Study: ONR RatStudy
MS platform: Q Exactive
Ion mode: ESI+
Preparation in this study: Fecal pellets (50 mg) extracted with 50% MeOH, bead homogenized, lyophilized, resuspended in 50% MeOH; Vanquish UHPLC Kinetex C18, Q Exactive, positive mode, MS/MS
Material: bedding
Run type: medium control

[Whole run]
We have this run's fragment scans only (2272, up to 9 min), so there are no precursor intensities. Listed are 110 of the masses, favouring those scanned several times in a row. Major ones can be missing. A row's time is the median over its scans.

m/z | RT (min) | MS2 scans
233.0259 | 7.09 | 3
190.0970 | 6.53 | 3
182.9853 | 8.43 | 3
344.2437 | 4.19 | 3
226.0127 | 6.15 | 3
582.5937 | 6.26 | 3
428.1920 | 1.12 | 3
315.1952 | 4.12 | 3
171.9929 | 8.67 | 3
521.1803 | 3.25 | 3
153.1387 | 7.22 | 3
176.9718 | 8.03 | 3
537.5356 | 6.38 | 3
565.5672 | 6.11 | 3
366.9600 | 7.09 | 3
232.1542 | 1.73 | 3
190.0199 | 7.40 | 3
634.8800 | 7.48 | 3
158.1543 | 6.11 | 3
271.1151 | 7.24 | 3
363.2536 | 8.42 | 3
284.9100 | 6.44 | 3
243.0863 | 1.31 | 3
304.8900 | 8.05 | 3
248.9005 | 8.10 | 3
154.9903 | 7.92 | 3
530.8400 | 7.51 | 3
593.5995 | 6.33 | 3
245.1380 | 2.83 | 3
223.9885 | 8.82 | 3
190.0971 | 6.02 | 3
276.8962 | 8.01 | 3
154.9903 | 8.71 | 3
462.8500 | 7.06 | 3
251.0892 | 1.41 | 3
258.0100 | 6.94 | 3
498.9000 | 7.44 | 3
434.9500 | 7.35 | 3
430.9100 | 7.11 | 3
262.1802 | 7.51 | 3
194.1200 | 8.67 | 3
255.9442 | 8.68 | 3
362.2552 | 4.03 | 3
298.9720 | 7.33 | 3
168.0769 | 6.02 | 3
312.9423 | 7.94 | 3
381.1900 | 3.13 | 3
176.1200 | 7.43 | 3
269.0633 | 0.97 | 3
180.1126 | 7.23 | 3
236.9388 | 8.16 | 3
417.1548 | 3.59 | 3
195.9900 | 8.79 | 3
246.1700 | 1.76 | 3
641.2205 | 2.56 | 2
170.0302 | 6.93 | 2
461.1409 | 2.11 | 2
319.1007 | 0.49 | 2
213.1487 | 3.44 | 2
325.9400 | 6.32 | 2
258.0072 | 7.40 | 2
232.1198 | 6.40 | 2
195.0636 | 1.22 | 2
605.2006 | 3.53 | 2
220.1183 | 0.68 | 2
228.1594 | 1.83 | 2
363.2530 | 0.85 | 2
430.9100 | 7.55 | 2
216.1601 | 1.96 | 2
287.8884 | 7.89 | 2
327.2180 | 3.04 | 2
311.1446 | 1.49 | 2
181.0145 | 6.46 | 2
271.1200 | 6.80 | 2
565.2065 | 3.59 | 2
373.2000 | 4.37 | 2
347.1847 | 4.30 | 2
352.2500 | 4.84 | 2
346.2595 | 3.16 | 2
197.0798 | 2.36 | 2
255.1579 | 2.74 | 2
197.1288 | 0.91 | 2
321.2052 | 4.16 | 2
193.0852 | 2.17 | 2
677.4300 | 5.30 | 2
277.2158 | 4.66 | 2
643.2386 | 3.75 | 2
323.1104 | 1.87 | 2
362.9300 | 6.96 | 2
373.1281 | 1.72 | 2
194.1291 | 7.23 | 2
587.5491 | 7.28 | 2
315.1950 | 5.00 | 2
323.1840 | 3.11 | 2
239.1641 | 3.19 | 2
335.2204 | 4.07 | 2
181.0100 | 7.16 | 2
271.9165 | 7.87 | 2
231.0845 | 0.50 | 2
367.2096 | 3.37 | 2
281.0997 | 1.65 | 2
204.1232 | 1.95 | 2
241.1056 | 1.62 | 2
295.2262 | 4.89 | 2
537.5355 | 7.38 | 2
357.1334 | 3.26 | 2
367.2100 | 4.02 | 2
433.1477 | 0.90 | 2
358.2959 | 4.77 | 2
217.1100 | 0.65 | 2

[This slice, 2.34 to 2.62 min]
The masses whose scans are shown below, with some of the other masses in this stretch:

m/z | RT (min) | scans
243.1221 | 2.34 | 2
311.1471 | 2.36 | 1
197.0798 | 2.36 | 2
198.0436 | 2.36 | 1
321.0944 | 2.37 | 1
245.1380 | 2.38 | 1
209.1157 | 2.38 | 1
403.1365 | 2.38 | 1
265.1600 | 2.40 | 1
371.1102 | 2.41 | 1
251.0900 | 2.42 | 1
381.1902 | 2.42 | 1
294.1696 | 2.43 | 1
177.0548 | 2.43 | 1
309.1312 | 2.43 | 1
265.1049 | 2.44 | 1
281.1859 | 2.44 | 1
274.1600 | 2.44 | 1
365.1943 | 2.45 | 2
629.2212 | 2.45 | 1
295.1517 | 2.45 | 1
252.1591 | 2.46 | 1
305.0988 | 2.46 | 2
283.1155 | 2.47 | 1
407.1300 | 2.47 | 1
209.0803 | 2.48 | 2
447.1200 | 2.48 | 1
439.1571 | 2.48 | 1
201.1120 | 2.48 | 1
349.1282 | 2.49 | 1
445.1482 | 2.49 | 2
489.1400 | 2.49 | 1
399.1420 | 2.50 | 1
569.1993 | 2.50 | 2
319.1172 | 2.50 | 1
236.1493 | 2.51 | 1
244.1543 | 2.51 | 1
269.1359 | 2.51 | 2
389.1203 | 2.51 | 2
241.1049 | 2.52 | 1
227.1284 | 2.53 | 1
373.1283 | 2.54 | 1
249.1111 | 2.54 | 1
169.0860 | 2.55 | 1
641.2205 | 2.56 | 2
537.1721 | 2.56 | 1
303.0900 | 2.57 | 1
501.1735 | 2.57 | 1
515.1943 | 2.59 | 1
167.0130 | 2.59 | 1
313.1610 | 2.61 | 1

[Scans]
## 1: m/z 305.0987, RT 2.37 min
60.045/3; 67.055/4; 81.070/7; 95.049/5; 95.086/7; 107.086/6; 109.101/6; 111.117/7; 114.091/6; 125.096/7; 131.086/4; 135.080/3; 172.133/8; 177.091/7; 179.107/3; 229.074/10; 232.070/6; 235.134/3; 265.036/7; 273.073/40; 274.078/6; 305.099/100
Tentative composition C14H18NaO6+.
Peak assignments:
  67.055 = C5H7+
  81.070 = C6H9+
  95.049 = C6H7O+
  95.086 = C7H11+
  107.086 = C8H11+
  109.101 = C8H13+
  111.117 = C8H15+
  125.096 = C8H13O+
  131.086 = C10H11+
  135.080 = C9H11O+
  177.091 = C11H13O2+
  179.107 = C11H15O2+
  232.070 = C11H13NaO4+•
  273.073 = C13H14NaO5+
  305.099 = C14H18NaO6+ (precursor)

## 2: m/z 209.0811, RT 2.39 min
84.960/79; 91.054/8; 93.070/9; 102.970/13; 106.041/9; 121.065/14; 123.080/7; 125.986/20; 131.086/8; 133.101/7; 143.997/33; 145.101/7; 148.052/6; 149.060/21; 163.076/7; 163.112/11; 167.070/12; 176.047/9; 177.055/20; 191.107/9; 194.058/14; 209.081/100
The ion is C11H13O4+.

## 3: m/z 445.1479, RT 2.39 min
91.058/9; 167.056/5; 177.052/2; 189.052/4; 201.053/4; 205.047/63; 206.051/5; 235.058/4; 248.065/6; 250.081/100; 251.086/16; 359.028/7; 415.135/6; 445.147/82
Ion C21H26NaO9+, likely [M+Na]+ of C21H26O9; structure open.
Ranked candidates for C21H26O9 [M+Na]+:
  COc1cc(C(=O)C(CO)Oc2c(OC)cc(CC(O)CO)cc2OC)ccc1O (in silico), p=0.11
  COc1cc(C(=O)C(CO)Oc2c(OC)cc(C(O)CCO)cc2OC)ccc1O (in silico), p=0.05
  not listed, p=0.84
Peak assignments:
  167.056 = C5H11O6+
  205.047 = C9H10NaO4+
  250.081 = C11H15NaO5+•
  415.135 = C20H24NaO8+
  445.147 = C21H26NaO9+ (precursor)

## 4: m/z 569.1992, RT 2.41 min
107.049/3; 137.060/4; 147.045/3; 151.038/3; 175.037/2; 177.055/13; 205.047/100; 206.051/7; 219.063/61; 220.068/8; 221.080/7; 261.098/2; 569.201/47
Tentative composition C28H34NaO11+.
Peak assignments:
  137.060 = C8H9O2+
  177.055 = C10H9O3+
  205.047 = C9H10NaO4+
  219.063 = C10H12NaO4+
  569.201 = C28H34NaO11+ (precursor)

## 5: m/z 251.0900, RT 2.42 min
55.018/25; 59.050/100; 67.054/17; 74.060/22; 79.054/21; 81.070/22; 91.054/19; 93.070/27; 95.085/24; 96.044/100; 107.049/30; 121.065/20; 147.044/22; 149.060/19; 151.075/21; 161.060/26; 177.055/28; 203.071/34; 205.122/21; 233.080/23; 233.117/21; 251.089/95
Precursor loses H2O to 233.080. By mass alone: 95.085 C7H11+, 93.070 C7H9+, 91.054 C7H7+, 81.070 C6H9+, 79.054 C6H7+, 74.060 C3H8NO+, 67.054 C5H7+, 59.050 C3H7O+, 55.018 C3H3O+. No formula scored well. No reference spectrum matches.

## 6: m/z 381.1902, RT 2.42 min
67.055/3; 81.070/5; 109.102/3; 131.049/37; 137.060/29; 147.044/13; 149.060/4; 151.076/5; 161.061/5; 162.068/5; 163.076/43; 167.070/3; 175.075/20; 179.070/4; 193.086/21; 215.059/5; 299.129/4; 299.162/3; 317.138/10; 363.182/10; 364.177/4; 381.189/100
Tentative composition C20H29O7+.
Peak assignments:
  67.055 = C5H7+
  81.070 = C6H9+
  109.102 = C8H13+
  131.049 = C9H7O+
  137.060 = C8H9O2+
  147.044 = C9H7O2+
  149.060 = C9H9O2+
  151.076 = C9H11O2+
  161.061 = C10H9O2+
  162.068 = C10H10O2+•
  163.076 = C10H11O2+
  167.070 = C9H11O3+
  175.075 = C11H11O2+
  179.070 = C10H11O3+
  193.086 = C11H13O3+
  299.129 = C18H19O4+
  317.138 = C18H21O5+
  363.182 = C20H27O6+
  381.189 = C20H29O7+ (precursor)

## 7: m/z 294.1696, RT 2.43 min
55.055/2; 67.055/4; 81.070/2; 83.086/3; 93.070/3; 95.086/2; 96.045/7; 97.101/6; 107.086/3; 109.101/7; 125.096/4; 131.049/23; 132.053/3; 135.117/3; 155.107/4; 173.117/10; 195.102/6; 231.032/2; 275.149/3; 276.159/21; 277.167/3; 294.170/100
The ion is C16H24NO4+.
Peak assignments:
  55.055 = C4H7+
  67.055 = C5H7+
  81.070 = C6H9+
  83.086 = C6H11+
  93.070 = C7H9+
  95.086 = C7H11+
  96.045 = C5H6NO+
  97.101 = C7H13+
  107.086 = C8H11+
  109.101 = C8H13+
  125.096 = C8H13O+
  131.049 = C9H7O+
  135.117 = C10H15+
  155.107 = C9H15O2+
  173.117 = C9H17O3+
  195.102 = C11H15O3+
  276.159 = C16H22NO3+
  277.167 = C16H23NO3+•
  294.170 = C16H24NO4+ (precursor)

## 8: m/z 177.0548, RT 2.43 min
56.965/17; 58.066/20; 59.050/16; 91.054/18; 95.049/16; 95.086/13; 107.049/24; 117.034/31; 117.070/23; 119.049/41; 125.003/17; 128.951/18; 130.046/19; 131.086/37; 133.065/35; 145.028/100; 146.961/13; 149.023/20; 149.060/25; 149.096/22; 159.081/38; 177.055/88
Ion C10H9O3+, likely [M+H]+ of C10H8O3; structure open.
Peak assignments:
  91.054 = C7H7+
  95.049 = C6H7O+
  107.049 = C7H7O+
  117.034 = C8H5O+
  119.049 = C8H7O+
  133.065 = C9H9O+
  145.028 = C9H5O2+
  149.023 = C8H5O3+
  149.060 = C9H9O2+
  177.055 = C10H9O3+ (precursor)

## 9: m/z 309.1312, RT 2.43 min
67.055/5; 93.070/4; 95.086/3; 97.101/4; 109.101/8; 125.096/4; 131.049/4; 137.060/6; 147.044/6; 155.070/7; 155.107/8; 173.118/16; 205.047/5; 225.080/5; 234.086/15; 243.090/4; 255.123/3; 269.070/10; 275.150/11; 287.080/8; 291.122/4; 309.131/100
Ion C14H22NaO6+, likely [M+Na]+ of C14H22O6; structure open.
Peak assignments:
  67.055 = C5H7+
  93.070 = C7H9+
  95.086 = C7H11+
  97.101 = C7H13+
  109.101 = C8H13+
  125.096 = C8H13O+
  131.049 = C9H7O+
  137.060 = C8H9O2+
  147.044 = C9H7O2+
  155.070 = C8H11O3+
  155.107 = C9H15O2+
  173.118 = C9H17O3+
  205.047 = C9H10NaO4+
  234.086 = C11H15NaO4+•
  255.123 = C13H19O5+
  291.122 = C14H20NaO5+
  309.131 = C14H22NaO6+ (precursor)

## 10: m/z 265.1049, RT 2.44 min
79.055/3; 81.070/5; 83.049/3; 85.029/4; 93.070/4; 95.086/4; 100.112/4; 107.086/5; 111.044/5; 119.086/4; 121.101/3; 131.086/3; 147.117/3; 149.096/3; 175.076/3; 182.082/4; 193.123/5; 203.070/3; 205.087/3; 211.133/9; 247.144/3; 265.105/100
By mass alone: 121.101 C9H13+, 119.086 C9H11+, 107.086 C8H11+, 100.112 C6H14N+, 95.086 C7H11+, 93.070 C7H9+, 85.029 C4H5O2+, 81.070 C6H9+, 79.055 C6H7+. No formula scored well. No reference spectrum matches.

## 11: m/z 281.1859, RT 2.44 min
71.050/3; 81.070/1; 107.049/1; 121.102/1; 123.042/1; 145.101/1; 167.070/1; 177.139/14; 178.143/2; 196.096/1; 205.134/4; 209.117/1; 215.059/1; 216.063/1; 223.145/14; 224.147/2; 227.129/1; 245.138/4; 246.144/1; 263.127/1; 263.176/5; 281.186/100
Ion C15H25N2O3+, likely [M+H]+ of C15H24N2O3; structure open.
Peak assignments:
  71.050 = C4H7O+
  81.070 = C6H9+
  107.049 = C7H7O+
  121.102 = C9H13+
  145.101 = C11H13+
  167.070 = C9H11O3+
  177.139 = C11H17N2+
  196.096 = C10H14NO3+
  205.134 = C12H17N2O+
  209.117 = C12H17O3+
  223.145 = C12H19N2O2+
  263.176 = C15H23N2O2+
  281.186 = C15H25N2O3+ (precursor)

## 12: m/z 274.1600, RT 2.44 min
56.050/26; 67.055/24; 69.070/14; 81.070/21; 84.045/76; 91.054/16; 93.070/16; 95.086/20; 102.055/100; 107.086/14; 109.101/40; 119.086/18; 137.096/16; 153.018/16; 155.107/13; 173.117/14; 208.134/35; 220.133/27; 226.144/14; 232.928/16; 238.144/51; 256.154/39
By mass alone: 155.107 C9H15O2+, 109.101 C8H13+, 107.086 C8H11+, 102.055 C4H8NO2+, 95.086 C7H11+, 93.070 C7H9+, 91.054 C7H7+, 84.045 C4H6NO+, 81.070 C6H9+, 69.070 C5H9+, 67.055 C5H7+, 56.050 C3H6N+. No formula scored well. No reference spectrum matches.

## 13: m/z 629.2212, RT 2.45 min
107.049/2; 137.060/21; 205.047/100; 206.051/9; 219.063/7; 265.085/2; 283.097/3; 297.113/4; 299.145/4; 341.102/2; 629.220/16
Ion C30H38NaO13+, likely [M+Na]+ of C30H38O13; structure open.
Peak assignments:
  137.060 = C8H9O2+
  205.047 = C9H10NaO4+
  219.063 = C10H12NaO4+
  629.220 = C30H38NaO13+ (precursor)

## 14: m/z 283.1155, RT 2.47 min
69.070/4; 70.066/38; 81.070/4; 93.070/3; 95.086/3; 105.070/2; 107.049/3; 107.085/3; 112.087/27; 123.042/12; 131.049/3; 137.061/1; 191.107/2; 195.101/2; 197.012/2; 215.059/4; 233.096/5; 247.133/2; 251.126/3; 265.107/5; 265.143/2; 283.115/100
Precursor loses H2O to 265.107. By mass alone: 107.085 C8H11+, 105.070 C8H9+, 95.086 C7H11+, 93.070 C7H9+, 81.070 C6H9+, 70.066 C4H8N+, 69.070 C5H9+. No formula scored well. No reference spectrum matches.

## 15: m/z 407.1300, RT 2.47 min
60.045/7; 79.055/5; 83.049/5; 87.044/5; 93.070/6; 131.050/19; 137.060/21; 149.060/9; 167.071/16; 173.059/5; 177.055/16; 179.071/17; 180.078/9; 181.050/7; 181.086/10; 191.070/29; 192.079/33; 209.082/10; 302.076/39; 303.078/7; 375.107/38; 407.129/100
Tentative composition C18H24NaO9+. Another ion of the same compound would help confirm this.
Peak assignments:
  79.055 = C6H7+
  83.049 = C5H7O+
  87.044 = C4H7O2+
  93.070 = C7H9+
  131.050 = C9H7O+
  137.060 = C8H9O2+
  149.060 = C9H9O2+
  167.071 = C9H11O3+
  173.059 = C11H9O2+
  177.055 = C10H9O3+
  179.071 = C10H11O3+
  180.078 = C10H12O3+•
  181.050 = C9H9O4+
  181.086 = C10H13O3+
  191.070 = C11H11O3+
  192.079 = C11H12O3+•
  209.082 = C11H13O4+
  302.076 = C14H15NaO6+•
  375.107 = C17H20NaO8+
  407.129 = C18H24NaO9+ (precursor)

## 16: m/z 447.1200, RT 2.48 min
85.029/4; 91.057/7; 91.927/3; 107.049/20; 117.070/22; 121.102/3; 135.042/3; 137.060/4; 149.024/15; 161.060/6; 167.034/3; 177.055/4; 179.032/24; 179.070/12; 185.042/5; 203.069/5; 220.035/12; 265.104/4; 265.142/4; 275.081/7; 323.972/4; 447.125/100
By mass alone: 117.070 C9H9+, 85.029 C4H5O2+. No formula scored well. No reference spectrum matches.

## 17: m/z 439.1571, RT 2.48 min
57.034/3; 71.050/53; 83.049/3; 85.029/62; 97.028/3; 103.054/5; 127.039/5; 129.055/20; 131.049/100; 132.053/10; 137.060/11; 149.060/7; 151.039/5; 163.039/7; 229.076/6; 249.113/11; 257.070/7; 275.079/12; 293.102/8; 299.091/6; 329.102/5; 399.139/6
[M+H-H2O]+ of C21H28O11; a weak lead is CC1OC(OCC2OC(OC(=O)C=Cc3ccccc3)C(O)C(O)C2O)C(O)C(O)C1O or something close to it. Likely class: Cinnamic acids and derivatives.
Ranked candidates for C21H28O11 [M+H-H2O]+:
  CC1OC(OCC2OC(OC(=O)C=Cc3ccccc3)C(O)C(O)C2O)C(O)C(O)C1O, p=0.34
  not listed, p=0.66
Peak assignments:
  71.050 = C4H7O+
  85.029 = C4H5O2+
  103.054 = C8H7+
  127.039 = C6H7O3+
  129.055 = C6H9O3+
  131.049 = C9H7O+
  137.060 = C8H9O2+
  149.060 = C9H9O2+
  151.039 = C8H7O3+
  163.039 = C9H7O3+
  249.113 = C14H17O4+
  293.102 = C15H17O6+
  329.102 = C18H17O6+

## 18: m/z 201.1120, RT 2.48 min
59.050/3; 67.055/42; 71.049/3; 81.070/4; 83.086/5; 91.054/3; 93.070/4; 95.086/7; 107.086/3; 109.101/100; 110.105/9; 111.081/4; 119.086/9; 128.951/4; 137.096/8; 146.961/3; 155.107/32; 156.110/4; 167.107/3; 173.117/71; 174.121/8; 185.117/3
[M+H]+ of C10H16O4; best candidate, uncertain: Camphoric acid, CC1(C(=O)O)CCC(C(=O)O)C1(C)C.
Ranked candidates for C10H16O4 [M+H]+:
  Camphoric acid, CC1(C(=O)O)CCC(C(=O)O)C1(C)C, p=0.61
  not listed, p=0.39
Peak assignments:
  67.055 = C5H7+
  81.070 = C6H9+
  83.086 = C6H11+
  95.086 = C7H11+
  109.101 = C8H13+
  119.086 = C9H11+
  137.096 = C9H13O+
  155.107 = C9H15O2+
  173.117 = C9H17O3+

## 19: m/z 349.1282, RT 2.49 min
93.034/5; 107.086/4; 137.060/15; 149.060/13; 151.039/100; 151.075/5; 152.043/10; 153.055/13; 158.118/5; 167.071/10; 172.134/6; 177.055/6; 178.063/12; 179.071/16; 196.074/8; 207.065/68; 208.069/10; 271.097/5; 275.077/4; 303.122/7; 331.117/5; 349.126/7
Ion C18H21O7+, likely [M+H]+ of C18H20O7; structure open.
Peak assignments:
  93.034 = C6H5O+
  107.086 = C8H11+
  137.060 = C8H9O2+
  149.060 = C9H9O2+
  151.039 = C8H7O3+
  151.075 = C9H11O2+
  153.055 = C8H9O3+
  167.071 = C9H11O3+
  177.055 = C10H9O3+
  178.063 = C10H10O3+•
  179.071 = C10H11O3+
  207.065 = C11H11O4+
  271.097 = C16H15O4+
  303.122 = C17H19O5+
  331.117 = C18H19O6+
  349.126 = C18H21O7+ (precursor)

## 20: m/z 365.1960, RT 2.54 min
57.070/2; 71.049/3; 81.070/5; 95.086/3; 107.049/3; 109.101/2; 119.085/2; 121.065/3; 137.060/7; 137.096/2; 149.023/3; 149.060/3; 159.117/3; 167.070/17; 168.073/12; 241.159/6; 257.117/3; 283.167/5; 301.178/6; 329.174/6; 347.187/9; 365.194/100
Ion C20H29O6+, likely [M+H]+ of C20H28O6; structure open.
Ranked candidates for C20H28O6 [M+H]+:
  Amarolide, CC1CC(O)C(=O)C2(C)C1CC1OC(=O)CC3C(C)C(=O)C(O)C2C13C, p=0.05
  CC12CCCC3(C)C1C(CC1(CO1)C31CCC3(COC(O)C3)O1)OC2=O, p=0.04
  CC12CCCC34COC(C)(CC(OC1=O)C23)C41CCC2(COC(O)C2)O1, p=0.03
  not listed, p=0.88
Peak assignments:
  57.070 = C4H9+
  71.049 = C4H7O+
  81.070 = C6H9+
  95.086 = C7H11+
  107.049 = C7H7O+
  109.101 = C8H13+
  119.085 = C9H11+
  121.065 = C8H9O+
  137.060 = C8H9O2+
  137.096 = C9H13O+
  149.023 = C8H5O3+
  149.060 = C9H9O2+
  159.117 = C12H15+
  167.070 = C9H11O3+
  241.159 = C17H21O+
  301.178 = C19H25O3+
  329.174 = C20H25O4+
  347.187 = C20H27O5+
  365.194 = C20H29O6+ (precursor)

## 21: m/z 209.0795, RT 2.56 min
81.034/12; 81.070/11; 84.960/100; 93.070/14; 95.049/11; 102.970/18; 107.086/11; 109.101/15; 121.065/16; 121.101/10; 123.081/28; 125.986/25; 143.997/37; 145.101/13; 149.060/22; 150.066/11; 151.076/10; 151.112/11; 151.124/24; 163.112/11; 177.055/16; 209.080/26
Tentative composition C9H14NaO4+.

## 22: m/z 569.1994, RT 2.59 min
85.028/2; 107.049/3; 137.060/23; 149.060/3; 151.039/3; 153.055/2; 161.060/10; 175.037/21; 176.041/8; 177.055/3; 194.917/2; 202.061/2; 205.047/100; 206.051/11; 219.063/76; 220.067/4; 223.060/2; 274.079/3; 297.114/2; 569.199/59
Tentative composition C28H34NaO11+.
Peak assignments:
  137.060 = C8H9O2+
  161.060 = C10H9O2+
  175.037 = C8H8NaO3+
  205.047 = C9H10NaO4+
  219.063 = C10H12NaO4+
  569.199 = C28H34NaO11+ (precursor)

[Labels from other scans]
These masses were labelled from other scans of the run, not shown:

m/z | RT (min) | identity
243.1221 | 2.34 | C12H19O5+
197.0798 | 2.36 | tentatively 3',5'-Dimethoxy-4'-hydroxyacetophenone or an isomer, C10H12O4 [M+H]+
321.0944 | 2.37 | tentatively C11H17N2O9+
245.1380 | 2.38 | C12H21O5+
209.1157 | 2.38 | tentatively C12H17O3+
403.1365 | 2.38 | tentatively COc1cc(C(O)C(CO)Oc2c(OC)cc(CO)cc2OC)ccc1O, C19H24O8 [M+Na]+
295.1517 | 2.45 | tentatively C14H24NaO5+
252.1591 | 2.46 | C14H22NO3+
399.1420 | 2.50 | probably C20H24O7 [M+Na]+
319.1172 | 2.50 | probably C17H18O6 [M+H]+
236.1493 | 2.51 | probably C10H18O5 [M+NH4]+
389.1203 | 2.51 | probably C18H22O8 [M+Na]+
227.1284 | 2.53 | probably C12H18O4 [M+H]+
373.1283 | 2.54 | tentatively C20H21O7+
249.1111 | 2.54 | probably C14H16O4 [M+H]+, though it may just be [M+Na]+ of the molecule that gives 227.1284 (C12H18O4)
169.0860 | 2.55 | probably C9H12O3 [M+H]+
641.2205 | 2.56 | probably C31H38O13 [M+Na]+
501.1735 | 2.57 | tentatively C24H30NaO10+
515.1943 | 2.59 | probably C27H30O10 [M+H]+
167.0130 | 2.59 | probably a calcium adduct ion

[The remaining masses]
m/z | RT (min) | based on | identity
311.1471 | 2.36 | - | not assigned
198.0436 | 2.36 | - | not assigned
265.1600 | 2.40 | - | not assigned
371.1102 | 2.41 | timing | probably [M+Na]+ of the molecule that gives 349.1282 (C18H20O7)
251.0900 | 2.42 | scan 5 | not assigned
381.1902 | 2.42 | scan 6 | tentatively C20H29O7+
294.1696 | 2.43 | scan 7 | C16H24NO4+
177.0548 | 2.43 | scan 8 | probably C10H8O3 [M+H]+
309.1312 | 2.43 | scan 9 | probably C14H22O6 [M+Na]+
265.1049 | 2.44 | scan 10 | not assigned
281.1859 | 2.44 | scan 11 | probably C15H24N2O3 [M+H]+
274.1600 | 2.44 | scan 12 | not assigned
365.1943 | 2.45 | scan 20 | probably C20H28O6 [M+H]+
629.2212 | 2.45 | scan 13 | probably C30H38O13 [M+Na]+
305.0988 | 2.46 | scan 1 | tentatively C14H18NaO6+
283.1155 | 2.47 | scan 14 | not assigned
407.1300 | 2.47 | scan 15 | tentatively C18H24NaO9+
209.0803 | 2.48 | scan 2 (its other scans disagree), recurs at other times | probably C11H13O4+ (perhaps background, or a peak's tail)
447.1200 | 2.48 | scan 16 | not assigned
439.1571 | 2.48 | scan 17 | tentatively CC1OC(OCC2OC(OC(=O)C=Cc3ccccc3)C(O)C(O)C2O)C(O)C(O)C1O or an isomer, C21H28O11 [M+H-H2O]+
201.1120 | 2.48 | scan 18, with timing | tentatively Camphoric acid, C10H16O4 [M+H]+, though it may just be [M+H-H2O]+ of the molecule that gives 236.1493 (C10H18O5)
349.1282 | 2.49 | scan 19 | probably C18H20O7 [M+H]+
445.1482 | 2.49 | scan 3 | probably C21H26O9 [M+Na]+
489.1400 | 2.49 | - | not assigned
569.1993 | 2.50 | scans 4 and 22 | tentatively C28H34NaO11+
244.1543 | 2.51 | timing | probably [M+NH4]+ of the molecule that gives 227.1284 (C12H18O4)
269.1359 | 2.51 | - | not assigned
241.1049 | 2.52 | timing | probably [M+Na]+ of the molecule that gives 236.1493 (C10H18O5)
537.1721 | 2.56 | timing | probably [M+Na]+ of the molecule that gives 515.1943 (C27H30O10)
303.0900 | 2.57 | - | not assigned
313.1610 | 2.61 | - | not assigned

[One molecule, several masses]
- At 2.49 min, 2 masses probably come from one molecule, C18H20O7: 349.1282 [M+H]+ and 371.1102 [M+Na]+.
- At 2.51 min, 2 masses probably come from one molecule, C10H18O5: 236.1493 [M+NH4]+ and 241.1049 [M+Na]+.
- At 2.53 min, 2 masses probably come from one molecule, C12H18O4: 227.1284 [M+H]+ and 244.1543 [M+NH4]+.
- At 2.59 min, 2 masses probably come from one molecule, C27H30O10: 515.1943 [M+H]+ and 537.1721 [M+Na]+.